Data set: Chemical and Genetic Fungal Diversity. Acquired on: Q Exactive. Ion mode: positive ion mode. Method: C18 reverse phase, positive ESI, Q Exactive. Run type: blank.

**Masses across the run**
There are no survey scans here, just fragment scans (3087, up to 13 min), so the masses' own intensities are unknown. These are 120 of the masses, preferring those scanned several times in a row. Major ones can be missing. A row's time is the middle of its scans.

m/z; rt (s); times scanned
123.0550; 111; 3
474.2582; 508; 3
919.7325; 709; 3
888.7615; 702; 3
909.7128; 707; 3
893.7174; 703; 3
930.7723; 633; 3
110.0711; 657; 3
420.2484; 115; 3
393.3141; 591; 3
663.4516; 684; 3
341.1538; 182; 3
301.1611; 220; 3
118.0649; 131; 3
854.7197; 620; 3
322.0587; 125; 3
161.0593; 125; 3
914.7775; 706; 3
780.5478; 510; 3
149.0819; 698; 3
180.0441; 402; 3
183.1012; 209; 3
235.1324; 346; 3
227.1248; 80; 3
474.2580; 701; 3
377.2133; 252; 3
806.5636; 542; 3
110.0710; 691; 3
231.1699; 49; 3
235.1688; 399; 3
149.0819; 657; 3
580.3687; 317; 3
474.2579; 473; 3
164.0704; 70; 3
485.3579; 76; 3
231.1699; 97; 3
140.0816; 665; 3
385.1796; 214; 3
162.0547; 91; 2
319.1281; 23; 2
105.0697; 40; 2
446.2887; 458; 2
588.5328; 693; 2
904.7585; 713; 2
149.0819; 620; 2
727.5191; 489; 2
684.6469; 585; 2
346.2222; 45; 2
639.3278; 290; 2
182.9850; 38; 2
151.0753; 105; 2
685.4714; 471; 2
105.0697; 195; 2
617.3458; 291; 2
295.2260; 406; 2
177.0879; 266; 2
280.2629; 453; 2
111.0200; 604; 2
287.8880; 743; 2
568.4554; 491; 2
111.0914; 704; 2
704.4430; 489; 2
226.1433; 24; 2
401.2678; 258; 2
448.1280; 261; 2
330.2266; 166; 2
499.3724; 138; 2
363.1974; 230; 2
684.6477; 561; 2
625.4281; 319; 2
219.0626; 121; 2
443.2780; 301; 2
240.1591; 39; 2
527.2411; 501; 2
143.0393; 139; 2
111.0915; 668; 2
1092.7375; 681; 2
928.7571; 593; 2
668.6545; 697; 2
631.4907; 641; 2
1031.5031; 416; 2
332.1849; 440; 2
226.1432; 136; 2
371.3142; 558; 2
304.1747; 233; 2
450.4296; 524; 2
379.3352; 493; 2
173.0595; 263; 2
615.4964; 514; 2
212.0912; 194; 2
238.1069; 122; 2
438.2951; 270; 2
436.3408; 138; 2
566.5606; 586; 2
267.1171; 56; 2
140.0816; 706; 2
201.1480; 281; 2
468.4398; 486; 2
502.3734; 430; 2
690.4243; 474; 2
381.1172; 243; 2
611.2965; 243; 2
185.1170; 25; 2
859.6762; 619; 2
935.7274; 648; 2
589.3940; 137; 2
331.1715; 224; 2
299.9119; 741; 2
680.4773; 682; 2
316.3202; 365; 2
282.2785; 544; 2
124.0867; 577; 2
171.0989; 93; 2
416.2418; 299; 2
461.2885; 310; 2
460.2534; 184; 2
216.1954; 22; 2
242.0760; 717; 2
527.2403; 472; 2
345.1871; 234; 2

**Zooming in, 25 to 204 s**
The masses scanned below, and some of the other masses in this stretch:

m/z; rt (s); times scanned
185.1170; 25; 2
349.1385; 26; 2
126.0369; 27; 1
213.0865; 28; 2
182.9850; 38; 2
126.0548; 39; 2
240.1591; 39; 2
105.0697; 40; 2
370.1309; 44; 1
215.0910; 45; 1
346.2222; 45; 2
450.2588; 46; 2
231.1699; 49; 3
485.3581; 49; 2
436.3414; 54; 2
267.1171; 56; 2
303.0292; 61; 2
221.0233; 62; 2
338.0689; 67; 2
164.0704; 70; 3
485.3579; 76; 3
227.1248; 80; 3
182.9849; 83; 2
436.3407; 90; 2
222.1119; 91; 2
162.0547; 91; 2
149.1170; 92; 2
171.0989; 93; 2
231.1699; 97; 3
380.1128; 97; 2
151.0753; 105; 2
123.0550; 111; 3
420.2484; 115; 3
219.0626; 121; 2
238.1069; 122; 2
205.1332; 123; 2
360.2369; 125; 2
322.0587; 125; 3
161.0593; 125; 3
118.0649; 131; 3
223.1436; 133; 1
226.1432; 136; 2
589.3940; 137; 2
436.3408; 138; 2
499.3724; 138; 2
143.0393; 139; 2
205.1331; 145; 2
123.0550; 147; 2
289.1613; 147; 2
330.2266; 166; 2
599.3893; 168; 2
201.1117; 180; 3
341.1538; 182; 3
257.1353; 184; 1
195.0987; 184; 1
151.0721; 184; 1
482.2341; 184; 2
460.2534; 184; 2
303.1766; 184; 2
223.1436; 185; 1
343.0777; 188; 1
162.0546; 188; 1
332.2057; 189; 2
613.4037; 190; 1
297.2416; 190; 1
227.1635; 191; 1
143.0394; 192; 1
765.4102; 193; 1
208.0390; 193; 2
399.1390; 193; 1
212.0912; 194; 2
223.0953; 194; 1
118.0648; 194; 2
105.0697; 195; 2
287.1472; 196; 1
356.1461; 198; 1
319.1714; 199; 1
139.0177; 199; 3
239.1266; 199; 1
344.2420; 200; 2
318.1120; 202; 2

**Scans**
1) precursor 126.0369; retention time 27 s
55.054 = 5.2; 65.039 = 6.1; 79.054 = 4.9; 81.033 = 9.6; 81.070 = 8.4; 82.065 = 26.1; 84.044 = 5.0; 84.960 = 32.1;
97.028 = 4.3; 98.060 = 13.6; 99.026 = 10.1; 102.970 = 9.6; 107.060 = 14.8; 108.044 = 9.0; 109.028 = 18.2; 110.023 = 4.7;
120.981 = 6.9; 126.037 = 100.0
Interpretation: Best ion formula, uncertain: C6H8NS+.

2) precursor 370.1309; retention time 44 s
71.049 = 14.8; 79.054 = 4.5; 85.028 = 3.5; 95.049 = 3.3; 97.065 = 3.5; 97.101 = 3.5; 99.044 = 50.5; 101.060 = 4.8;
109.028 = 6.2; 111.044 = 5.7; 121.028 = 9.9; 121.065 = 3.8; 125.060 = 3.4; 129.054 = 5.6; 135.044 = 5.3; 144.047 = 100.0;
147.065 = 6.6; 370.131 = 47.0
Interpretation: Formula candidates: C17H24NO6S+ 0.87. If C17H24NO6S+: assigned product ions: 147.065 C6H11O4+, 144.047 C6H10NOS+, 135.044 C8H7O2+, 129.054 C6H9O3+, 121.028 C7H5O2+, 111.044 C6H7O2+, 109.028 C6H5O2+, 101.060 C5H9O2+, 99.044 C5H7O2+, 79.054 C6H7+, 71.049 C4H7O+.

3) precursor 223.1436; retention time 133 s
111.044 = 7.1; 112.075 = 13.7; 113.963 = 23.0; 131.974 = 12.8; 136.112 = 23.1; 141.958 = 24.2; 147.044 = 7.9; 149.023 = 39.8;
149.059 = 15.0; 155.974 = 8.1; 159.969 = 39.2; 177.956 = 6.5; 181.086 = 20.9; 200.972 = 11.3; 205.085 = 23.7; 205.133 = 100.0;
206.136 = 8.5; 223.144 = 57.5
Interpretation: The ion is C12H19N2O2+.

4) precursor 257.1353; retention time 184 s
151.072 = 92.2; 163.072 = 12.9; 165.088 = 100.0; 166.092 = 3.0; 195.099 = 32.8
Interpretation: Best ion formula, uncertain: C9H17N6O3+.
Annotated peaks:
195.099 C7H11N6O+ (loss of C2H6O2)
165.088 C6H9N6+ (loss of C3H8O3)
163.072 C6H7N6+
Structure candidates for C9H16N6O3 [M+H]+, most likely first:
0.11 COCNc1nc(NCC=O)nc(NCOC)n1
0.05 N-[4,6-bis(methoxymethylamino)-1,3,5-triazin-2-yl]acetamide, COCNc1nc(NCOC)nc(NC(C)=O)n1
0.84 not listed

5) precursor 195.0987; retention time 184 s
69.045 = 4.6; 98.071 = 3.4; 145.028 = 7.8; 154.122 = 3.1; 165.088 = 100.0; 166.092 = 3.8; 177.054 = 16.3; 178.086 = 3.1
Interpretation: Best ion formula, uncertain: C7H11N6O+. Possibly formed in the source.
Annotated peaks:
165.088 C6H9N6+ (loss of CH2O)
69.045 C3H5N2+

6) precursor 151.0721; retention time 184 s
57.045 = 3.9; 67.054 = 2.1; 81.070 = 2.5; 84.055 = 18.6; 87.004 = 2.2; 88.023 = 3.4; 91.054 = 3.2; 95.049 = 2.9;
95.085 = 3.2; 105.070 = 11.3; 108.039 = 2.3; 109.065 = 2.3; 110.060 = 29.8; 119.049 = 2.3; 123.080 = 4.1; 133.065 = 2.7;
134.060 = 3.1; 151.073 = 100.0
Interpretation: By mass alone: 110.060 C6H8NO+, 109.065 C7H9O+, 95.085 C7H11+, 95.049 C6H7O+, 84.055 C3H6N3+, 81.070 C6H9+, 67.054 C5H7+, 57.045 C2H5N2+.

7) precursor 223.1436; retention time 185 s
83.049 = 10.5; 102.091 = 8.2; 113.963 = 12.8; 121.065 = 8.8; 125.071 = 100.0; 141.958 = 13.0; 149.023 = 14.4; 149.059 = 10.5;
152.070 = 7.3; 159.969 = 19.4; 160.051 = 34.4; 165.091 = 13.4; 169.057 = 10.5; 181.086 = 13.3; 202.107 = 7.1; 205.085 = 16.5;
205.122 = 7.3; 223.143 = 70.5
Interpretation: Best ion formula, uncertain: C12H19N2O2+.

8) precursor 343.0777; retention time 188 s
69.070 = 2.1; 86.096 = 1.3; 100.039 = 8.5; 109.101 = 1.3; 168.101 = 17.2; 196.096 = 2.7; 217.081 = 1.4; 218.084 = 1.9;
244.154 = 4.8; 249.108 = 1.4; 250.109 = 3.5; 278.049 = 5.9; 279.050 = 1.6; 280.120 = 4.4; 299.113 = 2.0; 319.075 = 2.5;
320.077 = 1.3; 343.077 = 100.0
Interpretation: Best ion formula, uncertain: C16H16NaO7+. This ion alone may not settle the call.

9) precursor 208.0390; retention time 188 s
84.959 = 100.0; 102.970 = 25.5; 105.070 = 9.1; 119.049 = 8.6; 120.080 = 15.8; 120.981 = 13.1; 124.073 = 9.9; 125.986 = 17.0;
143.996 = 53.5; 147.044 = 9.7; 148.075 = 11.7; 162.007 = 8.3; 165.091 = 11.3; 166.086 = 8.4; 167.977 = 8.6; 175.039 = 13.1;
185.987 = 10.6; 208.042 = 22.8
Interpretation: Unassigned.

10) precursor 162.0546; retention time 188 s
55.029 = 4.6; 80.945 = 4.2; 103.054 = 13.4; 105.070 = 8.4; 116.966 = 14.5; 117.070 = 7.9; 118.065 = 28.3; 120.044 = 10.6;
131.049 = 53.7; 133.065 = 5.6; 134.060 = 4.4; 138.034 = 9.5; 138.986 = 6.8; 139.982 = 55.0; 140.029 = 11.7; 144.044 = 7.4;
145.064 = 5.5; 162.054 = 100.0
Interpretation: Best ion formula, uncertain: C9H8NO2+.

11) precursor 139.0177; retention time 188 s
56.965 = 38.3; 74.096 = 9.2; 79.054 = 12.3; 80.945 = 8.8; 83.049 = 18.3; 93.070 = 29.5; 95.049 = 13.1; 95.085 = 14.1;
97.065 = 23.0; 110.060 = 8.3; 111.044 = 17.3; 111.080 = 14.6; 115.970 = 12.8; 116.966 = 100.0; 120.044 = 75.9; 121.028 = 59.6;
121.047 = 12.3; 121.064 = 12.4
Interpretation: No annotation.

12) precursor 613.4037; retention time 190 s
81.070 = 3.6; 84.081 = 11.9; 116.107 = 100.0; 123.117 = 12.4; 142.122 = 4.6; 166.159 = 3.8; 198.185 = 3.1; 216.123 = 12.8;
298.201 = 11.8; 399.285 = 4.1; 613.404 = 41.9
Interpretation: Ion C32H57N2O9+, likely [M+H]+ of C32H56N2O9; structure open.
Annotated peaks:
613.404 C32H57N2O9+ (precursor)
399.285 C21H39N2O5+
298.201 C16H28NO4+
216.123 C10H18NO4+
142.122 C8H16NO+
123.117 C9H15+
116.107 C6H14NO+
84.081 C5H10N+

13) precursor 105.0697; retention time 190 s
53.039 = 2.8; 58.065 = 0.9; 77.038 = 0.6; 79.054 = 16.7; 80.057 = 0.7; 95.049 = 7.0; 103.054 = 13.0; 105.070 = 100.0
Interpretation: The ion is C8H9+.

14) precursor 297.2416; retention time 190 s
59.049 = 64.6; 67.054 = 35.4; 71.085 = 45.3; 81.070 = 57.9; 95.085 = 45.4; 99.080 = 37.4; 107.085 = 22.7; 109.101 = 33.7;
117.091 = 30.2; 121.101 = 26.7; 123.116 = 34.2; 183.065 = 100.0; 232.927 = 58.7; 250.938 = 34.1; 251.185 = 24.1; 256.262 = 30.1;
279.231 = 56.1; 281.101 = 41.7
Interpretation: Losses from the precursor: H2O to 279.231. By mass alone: 123.116 C9H15+, 121.101 C9H13+, 117.091 C6H13O2+, 109.101 C8H13+, 107.085 C8H11+, 99.080 C6H11O+, 95.085 C7H11+, 81.070 C6H9+, 71.085 C5H11+, 67.054 C5H7+, 59.049 C3H7O+.

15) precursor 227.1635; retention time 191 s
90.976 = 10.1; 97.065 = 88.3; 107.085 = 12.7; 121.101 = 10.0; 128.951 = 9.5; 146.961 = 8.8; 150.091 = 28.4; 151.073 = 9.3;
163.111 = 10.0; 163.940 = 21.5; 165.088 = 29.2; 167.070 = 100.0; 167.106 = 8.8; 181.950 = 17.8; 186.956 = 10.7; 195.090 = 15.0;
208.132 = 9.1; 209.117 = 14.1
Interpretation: Ion C13H23O3+, likely [M+H]+ of C13H22O3; structure open. Much of the strong signal is not assigned to this ion.

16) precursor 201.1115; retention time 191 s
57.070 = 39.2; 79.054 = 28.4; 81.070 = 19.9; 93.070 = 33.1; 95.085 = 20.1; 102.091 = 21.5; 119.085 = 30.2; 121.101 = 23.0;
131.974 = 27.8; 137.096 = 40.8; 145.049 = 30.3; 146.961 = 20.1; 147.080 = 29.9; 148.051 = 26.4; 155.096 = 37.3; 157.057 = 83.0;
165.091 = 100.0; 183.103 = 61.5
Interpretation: Losses from the precursor: 2 H2O to 165.091, 3 H2O to 147.080, C4H8 to 145.049, CH2O2 + H2O to 137.096. By mass alone: 137.096 C9H13O+, 121.101 C9H13+, 95.085 C7H11+, 93.070 C7H9+, 81.070 C6H9+, 79.054 C6H7+, 57.070 C4H9+.

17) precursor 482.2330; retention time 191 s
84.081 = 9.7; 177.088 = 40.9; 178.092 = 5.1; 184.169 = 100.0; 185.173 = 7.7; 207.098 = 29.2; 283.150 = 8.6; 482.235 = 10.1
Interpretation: Best ion formula, uncertain: C22H37NNaO9+. This ion alone may not settle the call.
Annotated peaks:
482.235 C22H37NNaO9+ (precursor)
283.150 C13H24NaO5+
207.098 C10H16NaO3+
184.169 C11H22NO+
177.088 C9H14NaO2+
84.081 C5H10N+

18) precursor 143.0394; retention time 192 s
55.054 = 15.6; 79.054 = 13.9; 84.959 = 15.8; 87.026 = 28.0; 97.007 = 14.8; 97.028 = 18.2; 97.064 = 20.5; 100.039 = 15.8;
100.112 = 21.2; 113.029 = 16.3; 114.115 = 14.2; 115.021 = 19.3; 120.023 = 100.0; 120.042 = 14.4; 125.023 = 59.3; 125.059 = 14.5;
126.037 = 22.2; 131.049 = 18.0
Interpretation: Losses from the precursor: CH2O to 113.029. By mass alone: 97.064 C6H9O+, 79.054 C6H7+.

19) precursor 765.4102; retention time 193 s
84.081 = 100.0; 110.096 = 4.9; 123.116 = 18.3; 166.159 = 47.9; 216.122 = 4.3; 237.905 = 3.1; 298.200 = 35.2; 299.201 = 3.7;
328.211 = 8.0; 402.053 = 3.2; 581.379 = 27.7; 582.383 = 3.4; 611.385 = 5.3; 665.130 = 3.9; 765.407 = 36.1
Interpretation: By mass alone: 166.159 C11H20N+, 123.116 C9H15+, 84.081 C5H10N+. Often a marker: 84.081 (lysine or pipecolate immonium); isomers are possible.

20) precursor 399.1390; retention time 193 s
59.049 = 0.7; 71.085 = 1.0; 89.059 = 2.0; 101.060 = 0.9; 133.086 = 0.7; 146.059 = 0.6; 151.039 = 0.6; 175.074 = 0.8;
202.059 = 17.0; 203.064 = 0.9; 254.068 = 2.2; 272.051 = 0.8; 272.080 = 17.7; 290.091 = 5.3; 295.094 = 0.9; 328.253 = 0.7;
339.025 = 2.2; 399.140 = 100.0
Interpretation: Ion C20H24NaO7+, likely [M+Na]+ of C20H24O7; structure open. A better scan would help confirm this.
Annotated peaks:
399.140 C20H24NaO7+ (precursor)
295.094 C16H16NaO4+
202.059 C10H11NaO3+•
175.074 C11H11O2+
133.086 C6H13O3+
101.060 C5H9O2+
89.059 C4H9O2+
71.085 C5H11+
59.049 C3H7O+
Structure candidates for C20H24O7 [M+Na]+, most likely first:
0.28 COc1cc(C(O)C(CO)Oc2ccc(C=CCO)cc2OC)ccc1O
0.72 not listed

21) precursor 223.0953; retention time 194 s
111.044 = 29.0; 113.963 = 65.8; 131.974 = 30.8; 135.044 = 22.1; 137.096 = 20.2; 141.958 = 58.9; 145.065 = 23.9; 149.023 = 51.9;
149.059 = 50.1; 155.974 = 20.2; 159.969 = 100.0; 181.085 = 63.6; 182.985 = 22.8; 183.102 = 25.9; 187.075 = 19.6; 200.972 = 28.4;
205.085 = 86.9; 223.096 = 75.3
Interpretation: Ion C12H15O4+, likely [M+H]+ of C12H14O4; structure open.
Annotated peaks:
223.096 C12H15O4+ (precursor)
205.085 C12H13O3+ (loss of H2O)
187.075 C12H11O2+ (loss of 2 H2O)
181.085 C10H13O3+ (loss of C2H2O)
149.059 C9H9O2+ (loss of C3H6O2)
149.023 C8H5O3+ (loss of C4H10O)
145.065 C10H9O+ (loss of C2H6O3)
137.096 C9H13O+ (loss of C3H2O3)
135.044 C8H7O2+ (loss of C4H8O2)
111.044 C6H7O2+

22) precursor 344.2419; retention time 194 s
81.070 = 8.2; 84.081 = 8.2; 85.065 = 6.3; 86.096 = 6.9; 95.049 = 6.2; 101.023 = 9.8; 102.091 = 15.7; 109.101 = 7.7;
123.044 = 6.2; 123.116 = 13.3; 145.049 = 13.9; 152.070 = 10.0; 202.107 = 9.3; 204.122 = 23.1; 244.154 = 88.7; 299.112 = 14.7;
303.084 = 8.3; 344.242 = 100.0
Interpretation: Ion C18H34NO5+, likely [M+H]+ of C18H33NO5; structure open.
Annotated peaks:
344.242 C18H34NO5+ (precursor)
244.154 C12H22NO4+
204.122 C9H18NO4+
202.107 C9H16NO4+
152.070 C8H10NO2+
145.049 C6H9O4+
123.116 C9H15+
123.044 C7H7O2+
109.101 C8H13+
102.091 C5H12NO+
101.023 C4H5O3+
95.049 C6H7O+
86.096 C5H12N+
85.065 C5H9O+
84.081 C5H10N+
81.070 C6H9+

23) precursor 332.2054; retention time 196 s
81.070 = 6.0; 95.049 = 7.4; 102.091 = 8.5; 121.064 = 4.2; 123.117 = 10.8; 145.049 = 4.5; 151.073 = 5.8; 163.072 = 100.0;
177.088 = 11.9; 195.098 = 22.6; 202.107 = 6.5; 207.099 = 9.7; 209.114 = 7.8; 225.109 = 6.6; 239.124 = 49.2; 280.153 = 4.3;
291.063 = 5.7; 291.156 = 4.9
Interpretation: Best ion formula, uncertain: C16H30NO6+. A better scan would help confirm this. Much of the strong signal is not assigned to this ion.

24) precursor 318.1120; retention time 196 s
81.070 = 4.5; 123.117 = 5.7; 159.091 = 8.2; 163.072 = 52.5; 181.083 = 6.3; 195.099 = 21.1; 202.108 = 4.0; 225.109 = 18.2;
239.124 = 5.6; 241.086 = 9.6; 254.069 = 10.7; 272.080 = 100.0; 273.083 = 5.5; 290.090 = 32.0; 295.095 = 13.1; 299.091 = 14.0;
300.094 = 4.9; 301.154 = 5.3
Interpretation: By mass alone: 159.091 C10H11N2+, 123.117 C9H15+.

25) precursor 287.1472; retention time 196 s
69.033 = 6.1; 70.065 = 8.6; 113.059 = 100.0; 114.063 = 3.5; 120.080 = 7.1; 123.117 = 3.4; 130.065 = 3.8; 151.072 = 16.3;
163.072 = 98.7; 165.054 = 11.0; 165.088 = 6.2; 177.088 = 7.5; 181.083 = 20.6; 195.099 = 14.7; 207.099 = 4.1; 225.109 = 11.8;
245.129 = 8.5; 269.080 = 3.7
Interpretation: Best ion formula, uncertain: C14H23O6+. This ion alone may not settle the call. Much of the strong signal is not assigned to this ion.

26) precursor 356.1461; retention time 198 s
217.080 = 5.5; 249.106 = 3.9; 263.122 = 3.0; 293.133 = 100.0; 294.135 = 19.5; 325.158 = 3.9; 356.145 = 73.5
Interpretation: The ion is C18H23NNaO5+. This ion alone may not settle the call. Much of the strong signal is not assigned to this ion.

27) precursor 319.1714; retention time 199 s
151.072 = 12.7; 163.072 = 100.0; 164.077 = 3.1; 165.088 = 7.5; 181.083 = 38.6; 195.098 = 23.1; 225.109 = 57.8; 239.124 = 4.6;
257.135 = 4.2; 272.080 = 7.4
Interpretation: [M+H]+ of C11H22N6O5; a weak lead is COCN(CO)c1nc(NCO)nc(N(COC)COC)n1 or something close to it.
Annotated peaks:
257.135 C9H17N6O3+ (loss of C2H6O2)
239.124 C9H15N6O2+
225.109 C8H13N6O2+
165.088 C6H9N6+
163.072 C6H7N6+
Structure candidates for C11H22N6O5 [M+H]+, most likely first:
0.30 COCN(CO)c1nc(NCO)nc(N(COC)COC)n1
0.24 COCNc1nc(N(CO)COC)nc(N(CO)COC)n1
0.46 not listed

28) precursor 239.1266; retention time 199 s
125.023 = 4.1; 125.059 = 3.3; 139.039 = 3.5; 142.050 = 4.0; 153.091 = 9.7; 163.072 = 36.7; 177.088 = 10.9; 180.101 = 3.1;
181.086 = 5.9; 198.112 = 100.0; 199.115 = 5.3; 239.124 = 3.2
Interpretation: The ion is C13H19O4+. A better scan would help confirm this. Much of the strong signal is not assigned to this ion.

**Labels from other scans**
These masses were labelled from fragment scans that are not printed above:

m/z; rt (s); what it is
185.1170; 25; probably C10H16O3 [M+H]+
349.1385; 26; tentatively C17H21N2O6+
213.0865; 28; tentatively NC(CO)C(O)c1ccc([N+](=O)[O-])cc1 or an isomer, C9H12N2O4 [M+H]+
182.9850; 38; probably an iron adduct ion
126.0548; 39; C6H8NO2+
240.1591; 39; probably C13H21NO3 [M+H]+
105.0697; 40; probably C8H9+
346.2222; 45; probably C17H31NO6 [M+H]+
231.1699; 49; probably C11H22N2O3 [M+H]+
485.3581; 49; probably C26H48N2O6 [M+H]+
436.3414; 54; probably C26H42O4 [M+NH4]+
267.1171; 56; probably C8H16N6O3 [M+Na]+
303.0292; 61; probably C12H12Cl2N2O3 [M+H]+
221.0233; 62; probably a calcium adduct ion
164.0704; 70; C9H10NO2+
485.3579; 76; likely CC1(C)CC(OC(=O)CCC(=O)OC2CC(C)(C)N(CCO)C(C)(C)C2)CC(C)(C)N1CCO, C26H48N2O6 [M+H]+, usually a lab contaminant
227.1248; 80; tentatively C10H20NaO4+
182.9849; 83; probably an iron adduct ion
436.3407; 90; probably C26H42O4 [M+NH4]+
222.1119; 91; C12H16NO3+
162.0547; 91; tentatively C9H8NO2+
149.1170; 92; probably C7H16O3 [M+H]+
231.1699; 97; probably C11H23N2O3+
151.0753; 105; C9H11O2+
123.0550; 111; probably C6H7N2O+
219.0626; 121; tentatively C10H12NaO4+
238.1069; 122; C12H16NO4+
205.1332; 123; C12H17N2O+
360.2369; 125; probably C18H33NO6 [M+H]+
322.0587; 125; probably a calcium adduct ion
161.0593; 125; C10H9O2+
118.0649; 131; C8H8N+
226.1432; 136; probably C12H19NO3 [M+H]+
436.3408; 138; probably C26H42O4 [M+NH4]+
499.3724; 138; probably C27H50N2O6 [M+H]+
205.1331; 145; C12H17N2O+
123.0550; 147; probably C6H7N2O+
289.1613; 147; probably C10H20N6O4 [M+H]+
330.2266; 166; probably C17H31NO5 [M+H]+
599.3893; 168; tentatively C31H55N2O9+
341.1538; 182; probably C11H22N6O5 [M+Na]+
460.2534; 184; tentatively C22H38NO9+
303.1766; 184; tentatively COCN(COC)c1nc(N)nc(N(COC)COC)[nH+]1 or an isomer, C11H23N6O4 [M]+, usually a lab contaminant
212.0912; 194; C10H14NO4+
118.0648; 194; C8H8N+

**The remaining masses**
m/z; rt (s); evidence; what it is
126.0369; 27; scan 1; tentatively C6H8NS+
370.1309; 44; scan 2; unlabelled
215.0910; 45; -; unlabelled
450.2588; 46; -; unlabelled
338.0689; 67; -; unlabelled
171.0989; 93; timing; probably [M+Na]+ of the molecule that gives 149.1170 (C7H16O3)
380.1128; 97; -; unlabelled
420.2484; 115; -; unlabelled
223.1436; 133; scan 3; probably C12H19N2O2+
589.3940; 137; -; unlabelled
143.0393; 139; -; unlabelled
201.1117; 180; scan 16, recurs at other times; unlabelled (perhaps background, or a peak's tail)
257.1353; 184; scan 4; tentatively C9H17N6O3+
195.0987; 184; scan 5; tentatively C7H11N6O+
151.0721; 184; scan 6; unlabelled
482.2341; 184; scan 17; tentatively C22H37NNaO9+
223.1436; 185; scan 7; tentatively C12H19N2O2+
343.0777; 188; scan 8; tentatively C16H16NaO7+
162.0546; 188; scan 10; tentatively C9H8NO2+
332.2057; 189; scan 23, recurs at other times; tentatively C16H30NO6+ (the spectrum may be mixed) (perhaps background, or a peak's tail)
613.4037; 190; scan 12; probably C32H56N2O9 [M+H]+
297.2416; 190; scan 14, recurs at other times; unlabelled (perhaps background, or a peak's tail)
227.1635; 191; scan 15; probably C13H22O3 [M+H]+ (the spectrum may be mixed)
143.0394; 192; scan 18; unlabelled
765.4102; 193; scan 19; unlabelled
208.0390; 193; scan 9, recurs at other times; unlabelled (perhaps background, or a peak's tail)
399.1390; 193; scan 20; probably C20H24O7 [M+Na]+
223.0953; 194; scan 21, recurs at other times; probably C12H14O4 [M+H]+ (perhaps background, or a peak's tail)
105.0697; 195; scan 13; probably C8H9+
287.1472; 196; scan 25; tentatively C14H23O6+ (the spectrum may be mixed)
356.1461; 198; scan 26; probably C18H23NNaO5+ (the spectrum may be mixed)
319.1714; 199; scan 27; tentatively COCN(CO)c1nc(NCO)nc(N(COC)COC)n1 or an isomer, C11H22N6O5 [M+H]+, usually a lab contaminant
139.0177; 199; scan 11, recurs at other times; unlabelled (perhaps background, or a peak's tail)
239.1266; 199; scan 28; probably C13H19O4+ (the spectrum may be mixed)
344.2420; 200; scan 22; probably C18H33NO5 [M+H]+
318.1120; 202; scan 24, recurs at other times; unlabelled (perhaps background, or a peak's tail)

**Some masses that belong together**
- At 92 s, 2 masses probably come from one molecule, C7H16O3: 149.1170 [M+H]+ and 171.0989 [M+Na]+.